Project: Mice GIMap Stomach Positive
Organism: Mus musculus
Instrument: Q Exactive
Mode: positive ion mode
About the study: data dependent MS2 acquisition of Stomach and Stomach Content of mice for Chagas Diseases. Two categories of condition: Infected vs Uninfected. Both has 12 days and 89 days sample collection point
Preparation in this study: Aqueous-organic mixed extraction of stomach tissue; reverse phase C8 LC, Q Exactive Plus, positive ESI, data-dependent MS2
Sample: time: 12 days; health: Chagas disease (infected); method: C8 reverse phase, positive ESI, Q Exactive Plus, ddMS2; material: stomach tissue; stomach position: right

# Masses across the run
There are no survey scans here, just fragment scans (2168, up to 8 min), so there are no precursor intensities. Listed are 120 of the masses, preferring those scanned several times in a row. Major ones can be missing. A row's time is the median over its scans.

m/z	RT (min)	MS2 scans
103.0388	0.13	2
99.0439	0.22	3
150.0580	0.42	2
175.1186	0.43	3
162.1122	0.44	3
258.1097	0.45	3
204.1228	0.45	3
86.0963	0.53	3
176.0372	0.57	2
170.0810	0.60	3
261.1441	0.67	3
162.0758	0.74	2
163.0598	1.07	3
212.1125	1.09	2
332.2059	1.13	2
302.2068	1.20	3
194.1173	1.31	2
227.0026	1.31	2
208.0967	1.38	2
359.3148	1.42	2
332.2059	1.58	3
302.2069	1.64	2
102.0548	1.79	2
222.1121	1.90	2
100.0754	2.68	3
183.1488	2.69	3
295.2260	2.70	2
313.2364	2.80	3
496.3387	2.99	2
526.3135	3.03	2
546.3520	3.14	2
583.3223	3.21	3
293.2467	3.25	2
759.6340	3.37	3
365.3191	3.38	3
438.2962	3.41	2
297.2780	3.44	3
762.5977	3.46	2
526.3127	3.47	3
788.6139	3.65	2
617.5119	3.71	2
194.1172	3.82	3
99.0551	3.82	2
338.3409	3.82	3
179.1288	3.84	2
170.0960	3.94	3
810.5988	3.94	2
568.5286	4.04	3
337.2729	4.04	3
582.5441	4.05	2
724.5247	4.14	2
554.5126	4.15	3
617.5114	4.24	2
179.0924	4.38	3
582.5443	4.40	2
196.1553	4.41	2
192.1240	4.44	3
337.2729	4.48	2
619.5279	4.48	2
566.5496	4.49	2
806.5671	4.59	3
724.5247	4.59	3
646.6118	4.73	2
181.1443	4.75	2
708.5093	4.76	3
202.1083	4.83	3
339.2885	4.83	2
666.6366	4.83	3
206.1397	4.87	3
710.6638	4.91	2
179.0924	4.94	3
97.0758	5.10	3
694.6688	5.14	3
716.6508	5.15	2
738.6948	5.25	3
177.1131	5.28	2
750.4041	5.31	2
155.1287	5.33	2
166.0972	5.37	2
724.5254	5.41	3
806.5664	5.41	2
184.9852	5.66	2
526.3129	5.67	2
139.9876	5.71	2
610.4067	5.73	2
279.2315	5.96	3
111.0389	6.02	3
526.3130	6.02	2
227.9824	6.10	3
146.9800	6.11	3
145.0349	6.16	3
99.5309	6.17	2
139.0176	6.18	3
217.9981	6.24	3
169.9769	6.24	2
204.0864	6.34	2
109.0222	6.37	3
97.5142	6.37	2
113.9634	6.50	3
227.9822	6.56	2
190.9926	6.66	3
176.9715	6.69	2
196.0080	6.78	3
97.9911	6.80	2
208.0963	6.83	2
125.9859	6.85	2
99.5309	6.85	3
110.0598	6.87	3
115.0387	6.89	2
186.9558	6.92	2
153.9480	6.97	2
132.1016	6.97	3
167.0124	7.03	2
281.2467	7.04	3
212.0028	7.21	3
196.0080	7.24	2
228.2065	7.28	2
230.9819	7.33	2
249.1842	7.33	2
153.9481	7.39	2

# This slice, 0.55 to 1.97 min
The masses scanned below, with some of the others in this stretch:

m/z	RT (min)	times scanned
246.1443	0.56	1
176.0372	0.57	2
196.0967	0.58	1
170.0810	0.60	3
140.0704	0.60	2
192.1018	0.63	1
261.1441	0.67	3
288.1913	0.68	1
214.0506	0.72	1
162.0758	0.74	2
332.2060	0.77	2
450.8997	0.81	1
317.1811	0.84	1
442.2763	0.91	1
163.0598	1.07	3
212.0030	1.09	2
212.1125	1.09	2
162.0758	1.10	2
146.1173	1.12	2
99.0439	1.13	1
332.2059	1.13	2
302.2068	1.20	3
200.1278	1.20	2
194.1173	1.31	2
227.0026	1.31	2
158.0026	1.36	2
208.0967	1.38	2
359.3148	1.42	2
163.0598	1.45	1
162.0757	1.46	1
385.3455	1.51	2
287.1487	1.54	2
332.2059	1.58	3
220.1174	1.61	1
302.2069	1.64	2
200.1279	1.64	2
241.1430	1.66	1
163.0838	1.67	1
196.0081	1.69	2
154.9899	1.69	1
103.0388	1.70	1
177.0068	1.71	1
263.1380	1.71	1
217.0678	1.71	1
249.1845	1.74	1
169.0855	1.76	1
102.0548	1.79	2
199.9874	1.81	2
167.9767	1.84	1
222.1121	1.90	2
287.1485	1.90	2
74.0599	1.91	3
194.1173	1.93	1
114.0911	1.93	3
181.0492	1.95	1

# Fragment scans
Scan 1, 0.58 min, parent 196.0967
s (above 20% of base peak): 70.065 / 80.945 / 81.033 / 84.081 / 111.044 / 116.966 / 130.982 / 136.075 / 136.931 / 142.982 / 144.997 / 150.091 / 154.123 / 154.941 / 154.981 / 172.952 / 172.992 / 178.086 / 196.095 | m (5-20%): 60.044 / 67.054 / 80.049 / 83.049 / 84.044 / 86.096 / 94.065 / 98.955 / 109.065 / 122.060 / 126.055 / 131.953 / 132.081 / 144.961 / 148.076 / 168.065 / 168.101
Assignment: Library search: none. No confident formula. Mass differences fit H2O to 178.086, CO to 168.101, CH2O2 to 150.091, C2H4O2 to 136.075. Low-mass fragments fit 150.091 C9H12NO+, 136.075 C8H10NO+, 111.044 C6H7O2+, 84.081 C5H10N+, 70.065 C4H8N+.

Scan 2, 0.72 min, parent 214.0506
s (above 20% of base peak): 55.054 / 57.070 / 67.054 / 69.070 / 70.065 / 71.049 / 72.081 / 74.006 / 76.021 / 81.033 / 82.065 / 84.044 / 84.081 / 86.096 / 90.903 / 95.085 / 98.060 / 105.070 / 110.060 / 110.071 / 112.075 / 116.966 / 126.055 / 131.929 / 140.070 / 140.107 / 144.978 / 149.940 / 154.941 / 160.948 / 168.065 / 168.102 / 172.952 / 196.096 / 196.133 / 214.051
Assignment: Likely N-acetyl-dl-methionine, CSCCC(NC(C)=O)C(=O)O (C7H13NO3S, [M+Na]+). Another ion of the same compound would help confirm this. Estimated probability 0.80.

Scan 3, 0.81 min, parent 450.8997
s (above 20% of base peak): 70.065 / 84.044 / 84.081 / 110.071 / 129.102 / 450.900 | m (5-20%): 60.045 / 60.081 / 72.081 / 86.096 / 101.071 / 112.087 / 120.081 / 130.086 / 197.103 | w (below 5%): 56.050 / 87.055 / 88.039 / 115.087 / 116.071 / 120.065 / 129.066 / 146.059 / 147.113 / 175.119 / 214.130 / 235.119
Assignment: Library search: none. No confident formula. Low-mass fragments fit 129.102 C6H13N2O+, 110.071 C5H8N3+, 84.081 C5H10N+, 84.044 C4H6NO+, 70.065 C4H8N+.

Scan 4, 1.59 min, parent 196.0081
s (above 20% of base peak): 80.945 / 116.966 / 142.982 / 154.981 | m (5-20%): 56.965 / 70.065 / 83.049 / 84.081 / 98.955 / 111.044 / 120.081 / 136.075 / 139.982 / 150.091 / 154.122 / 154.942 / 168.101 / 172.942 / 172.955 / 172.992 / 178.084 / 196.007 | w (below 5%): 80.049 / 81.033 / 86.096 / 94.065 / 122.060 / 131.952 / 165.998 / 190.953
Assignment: Likely metal adduct ion. Estimated probability 0.66.

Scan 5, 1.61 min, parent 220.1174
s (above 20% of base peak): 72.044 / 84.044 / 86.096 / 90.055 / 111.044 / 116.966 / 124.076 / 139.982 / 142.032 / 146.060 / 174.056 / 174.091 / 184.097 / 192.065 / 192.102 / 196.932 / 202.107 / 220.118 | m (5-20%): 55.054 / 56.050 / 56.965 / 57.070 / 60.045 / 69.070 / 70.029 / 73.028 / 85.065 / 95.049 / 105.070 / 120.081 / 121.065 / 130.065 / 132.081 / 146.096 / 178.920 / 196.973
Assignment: [M+H]+ of C9H17NO5; best candidate, uncertain: pantothenic acid, CC(C)(CO)C(O)C(=O)NCCC(=O)O.

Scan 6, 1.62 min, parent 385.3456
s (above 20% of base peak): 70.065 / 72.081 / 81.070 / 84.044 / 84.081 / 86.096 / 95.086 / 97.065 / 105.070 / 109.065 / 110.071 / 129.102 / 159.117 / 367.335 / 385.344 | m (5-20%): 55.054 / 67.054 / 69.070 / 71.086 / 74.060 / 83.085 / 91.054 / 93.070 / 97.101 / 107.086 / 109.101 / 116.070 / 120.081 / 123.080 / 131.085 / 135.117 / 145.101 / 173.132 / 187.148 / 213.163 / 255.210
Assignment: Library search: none. No confident formula. Mass differences fit H2O to 367.335. Low-mass fragments fit 110.071 C5H8N3+, 109.065 C7H9O+, 84.081 C5H10N+, 81.070 C6H9+, 70.065 C4H8N+.

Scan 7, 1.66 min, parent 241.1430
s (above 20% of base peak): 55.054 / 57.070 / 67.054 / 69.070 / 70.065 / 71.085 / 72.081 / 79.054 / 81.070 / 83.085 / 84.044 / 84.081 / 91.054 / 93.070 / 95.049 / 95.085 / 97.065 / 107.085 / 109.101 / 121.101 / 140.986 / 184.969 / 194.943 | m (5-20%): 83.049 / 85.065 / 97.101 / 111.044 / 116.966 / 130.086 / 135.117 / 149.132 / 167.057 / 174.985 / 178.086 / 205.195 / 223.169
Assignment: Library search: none. No confident formula. Mass differences fit C5H8O4 to 109.101, C6H10O4 to 95.085. Low-mass fragments fit 81.070 C6H9+, 69.070 C5H9+, 67.054 C5H7+, 57.070 C4H9+, 55.054 C4H7+.

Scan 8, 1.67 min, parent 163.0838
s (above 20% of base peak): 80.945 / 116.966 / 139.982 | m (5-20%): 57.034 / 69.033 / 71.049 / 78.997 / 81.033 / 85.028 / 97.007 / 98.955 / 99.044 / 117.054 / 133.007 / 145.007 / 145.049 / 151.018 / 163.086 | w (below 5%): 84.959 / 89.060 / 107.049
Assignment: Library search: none. No confident formula. Low-mass fragments fit 117.054 C5H9O3+, 81.033 C5H5O+, 71.049 C4H7O+, 69.033 C4H5O+, 57.034 C3H5O+.

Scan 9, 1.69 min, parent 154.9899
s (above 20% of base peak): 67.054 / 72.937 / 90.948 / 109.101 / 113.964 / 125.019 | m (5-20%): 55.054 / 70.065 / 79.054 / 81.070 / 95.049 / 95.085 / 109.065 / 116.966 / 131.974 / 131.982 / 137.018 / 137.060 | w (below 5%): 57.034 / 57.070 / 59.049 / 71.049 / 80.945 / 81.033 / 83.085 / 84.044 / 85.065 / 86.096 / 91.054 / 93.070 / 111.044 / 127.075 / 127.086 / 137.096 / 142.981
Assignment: Probably not a sample metabolite as such: iron adduct ion, FeC4H7N2O+. Estimated probability 0.91.

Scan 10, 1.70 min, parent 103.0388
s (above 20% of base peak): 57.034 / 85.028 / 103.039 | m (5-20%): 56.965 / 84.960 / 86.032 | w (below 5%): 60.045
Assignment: Tentative composition C4H7O3+. Estimated probability 0.58.

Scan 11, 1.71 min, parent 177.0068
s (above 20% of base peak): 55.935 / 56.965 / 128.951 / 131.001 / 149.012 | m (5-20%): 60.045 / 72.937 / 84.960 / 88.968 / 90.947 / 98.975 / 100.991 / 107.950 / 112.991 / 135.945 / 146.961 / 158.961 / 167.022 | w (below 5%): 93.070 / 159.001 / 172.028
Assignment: Likely inorganic or metal-containing ion. Estimated probability 0.80.

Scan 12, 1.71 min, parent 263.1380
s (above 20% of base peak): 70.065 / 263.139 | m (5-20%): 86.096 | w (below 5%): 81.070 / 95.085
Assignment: Assigned ions: 86.096 C5H12N+, 70.065 C4H8N+. [M+H]+ of C14H18N2O3; probably Prolylyphenylalanine, O=C(O)C(Cc1ccccc1)NC(=O)C1CCCN1 or a near isomer. Estimated probability 0.78.

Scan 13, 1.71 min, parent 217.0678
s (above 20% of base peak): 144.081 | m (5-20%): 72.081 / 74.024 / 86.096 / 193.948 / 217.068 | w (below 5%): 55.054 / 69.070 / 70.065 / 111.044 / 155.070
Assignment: Tentative composition C7H14NaO6+. This spectrum alone may not be enough to confirm it. Some main peaks are unassigned, so the spectrum may be mixed.

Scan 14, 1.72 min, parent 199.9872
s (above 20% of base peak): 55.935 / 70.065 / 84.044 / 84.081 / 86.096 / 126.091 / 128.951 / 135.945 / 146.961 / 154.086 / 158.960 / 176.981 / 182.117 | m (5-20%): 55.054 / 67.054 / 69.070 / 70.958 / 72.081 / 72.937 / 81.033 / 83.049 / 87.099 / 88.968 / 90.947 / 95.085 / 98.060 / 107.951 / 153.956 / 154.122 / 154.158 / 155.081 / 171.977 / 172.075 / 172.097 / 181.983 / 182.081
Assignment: Probably not a sample metabolite as such: iron adduct ion, FeC5H8N2O3+. Estimated probability 0.95.

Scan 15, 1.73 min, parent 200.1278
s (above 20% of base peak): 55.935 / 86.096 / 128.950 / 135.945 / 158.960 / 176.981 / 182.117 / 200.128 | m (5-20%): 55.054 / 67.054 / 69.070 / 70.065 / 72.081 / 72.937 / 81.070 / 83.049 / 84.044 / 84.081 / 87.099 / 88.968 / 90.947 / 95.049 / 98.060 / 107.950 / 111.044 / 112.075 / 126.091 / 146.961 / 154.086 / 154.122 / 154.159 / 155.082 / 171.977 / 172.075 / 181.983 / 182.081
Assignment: Composition C10H18NO3+; not identified further. A better scan would help confirm this.

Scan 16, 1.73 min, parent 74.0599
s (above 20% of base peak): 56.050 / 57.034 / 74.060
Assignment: [M+H]+ of C3H7NO; best candidate, uncertain: Aminoacetone, CC(=O)CN. Estimated probability 0.52.
Ranked candidates for C3H7NO [M+H]+:
Aminoacetone, CC(=O)CN, p=52%
other, p=48%

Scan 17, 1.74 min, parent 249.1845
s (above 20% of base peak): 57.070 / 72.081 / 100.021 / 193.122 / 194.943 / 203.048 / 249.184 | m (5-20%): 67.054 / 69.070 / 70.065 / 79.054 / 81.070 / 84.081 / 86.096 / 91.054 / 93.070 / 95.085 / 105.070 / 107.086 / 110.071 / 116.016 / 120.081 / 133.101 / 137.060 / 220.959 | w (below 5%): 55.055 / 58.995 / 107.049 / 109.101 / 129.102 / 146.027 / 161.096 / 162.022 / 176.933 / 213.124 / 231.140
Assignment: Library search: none. No confident formula. Mass differences fit C4H8 to 193.122. Low-mass fragments fit 137.060 C8H9O2+, 95.085 C7H11+, 72.081 C4H10N+, 70.065 C4H8N+, 57.070 C4H9+.

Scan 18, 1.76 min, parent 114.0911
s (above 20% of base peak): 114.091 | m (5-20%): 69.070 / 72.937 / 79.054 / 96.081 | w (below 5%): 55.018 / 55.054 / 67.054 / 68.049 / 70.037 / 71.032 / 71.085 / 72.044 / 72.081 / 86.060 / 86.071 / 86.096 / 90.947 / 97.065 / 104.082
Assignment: [M+H]+ of C6H11NO; best candidate, uncertain: Caprolactam, OC1=NCCCCC1. Estimated probability 0.53.
Ranked candidates:
Caprolactam, OC1=NCCCCC1 as [M+H]+, p=53%
Aminocaproic acid, NCCCCCC(=O)O as [M+H-H2O]+, p=4%
other, p=43%

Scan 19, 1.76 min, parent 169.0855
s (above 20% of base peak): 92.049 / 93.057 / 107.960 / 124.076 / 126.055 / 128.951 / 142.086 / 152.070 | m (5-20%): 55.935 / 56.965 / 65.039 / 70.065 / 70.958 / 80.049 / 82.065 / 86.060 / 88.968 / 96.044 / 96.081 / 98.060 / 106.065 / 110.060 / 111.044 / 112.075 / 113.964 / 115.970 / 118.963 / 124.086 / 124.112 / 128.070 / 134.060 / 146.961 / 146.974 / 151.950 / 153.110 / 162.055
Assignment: Tentative composition C9H13O3+. This spectrum alone may not be enough to confirm it. Some main peaks are unassigned, so the spectrum may be mixed.

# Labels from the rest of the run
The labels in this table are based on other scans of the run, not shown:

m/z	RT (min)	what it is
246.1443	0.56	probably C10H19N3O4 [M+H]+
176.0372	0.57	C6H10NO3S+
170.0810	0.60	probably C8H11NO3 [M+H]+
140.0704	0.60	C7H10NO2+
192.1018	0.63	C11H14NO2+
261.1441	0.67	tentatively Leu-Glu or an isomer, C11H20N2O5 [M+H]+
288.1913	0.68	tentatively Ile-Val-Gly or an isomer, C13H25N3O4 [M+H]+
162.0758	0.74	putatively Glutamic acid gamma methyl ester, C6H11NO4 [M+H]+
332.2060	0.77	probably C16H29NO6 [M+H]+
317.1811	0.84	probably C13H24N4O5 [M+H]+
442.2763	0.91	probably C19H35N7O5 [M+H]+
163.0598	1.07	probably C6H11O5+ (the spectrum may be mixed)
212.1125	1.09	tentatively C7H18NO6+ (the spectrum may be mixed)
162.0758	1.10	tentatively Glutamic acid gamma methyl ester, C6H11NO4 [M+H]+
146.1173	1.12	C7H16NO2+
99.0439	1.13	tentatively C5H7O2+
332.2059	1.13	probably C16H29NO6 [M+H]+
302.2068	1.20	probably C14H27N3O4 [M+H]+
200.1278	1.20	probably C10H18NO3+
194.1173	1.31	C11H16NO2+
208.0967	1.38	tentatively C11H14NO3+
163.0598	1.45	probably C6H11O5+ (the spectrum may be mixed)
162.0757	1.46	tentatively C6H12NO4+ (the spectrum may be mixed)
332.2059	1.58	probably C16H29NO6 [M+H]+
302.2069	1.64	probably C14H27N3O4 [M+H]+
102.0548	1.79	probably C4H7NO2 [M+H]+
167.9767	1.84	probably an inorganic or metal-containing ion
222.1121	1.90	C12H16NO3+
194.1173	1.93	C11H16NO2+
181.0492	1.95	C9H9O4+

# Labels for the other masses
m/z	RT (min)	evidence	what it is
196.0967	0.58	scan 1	unassigned
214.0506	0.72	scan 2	likely N-acetyl-dl-methionine, C7H13NO3S [M+Na]+
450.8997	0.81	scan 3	unassigned
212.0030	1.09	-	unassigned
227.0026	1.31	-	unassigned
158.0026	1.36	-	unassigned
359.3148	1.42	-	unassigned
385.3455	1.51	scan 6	unassigned
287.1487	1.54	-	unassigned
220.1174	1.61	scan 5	tentatively pantothenic acid, C9H17NO5 [M+H]+
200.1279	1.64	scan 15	probably C10H18NO3+
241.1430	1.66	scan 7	unassigned
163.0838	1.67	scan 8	unassigned
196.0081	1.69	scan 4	probably a metal adduct ion
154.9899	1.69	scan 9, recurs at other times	probably an iron adduct ion (perhaps background, or a peak's tail)
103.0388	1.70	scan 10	tentatively C4H7O3+
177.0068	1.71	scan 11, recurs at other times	probably an inorganic or metal-containing ion (perhaps background, or a peak's tail)
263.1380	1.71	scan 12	likely Prolylyphenylalanine or an isomer, C14H18N2O3 [M+H]+
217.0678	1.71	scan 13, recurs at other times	tentatively C7H14NaO6+ (the spectrum may be mixed) (perhaps background, or a peak's tail)
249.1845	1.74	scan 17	unassigned
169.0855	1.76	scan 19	tentatively C9H13O3+ (the spectrum may be mixed)
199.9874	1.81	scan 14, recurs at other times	probably an iron adduct ion (perhaps background, or a peak's tail)
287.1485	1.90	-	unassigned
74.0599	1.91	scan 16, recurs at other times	tentatively Aminoacetone, C3H7NO [M+H]+ (perhaps background, or a peak's tail)
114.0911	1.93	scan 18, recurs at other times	tentatively Caprolactam, C6H11NO [M+H]+, usually a lab contaminant (perhaps background, or a peak's tail)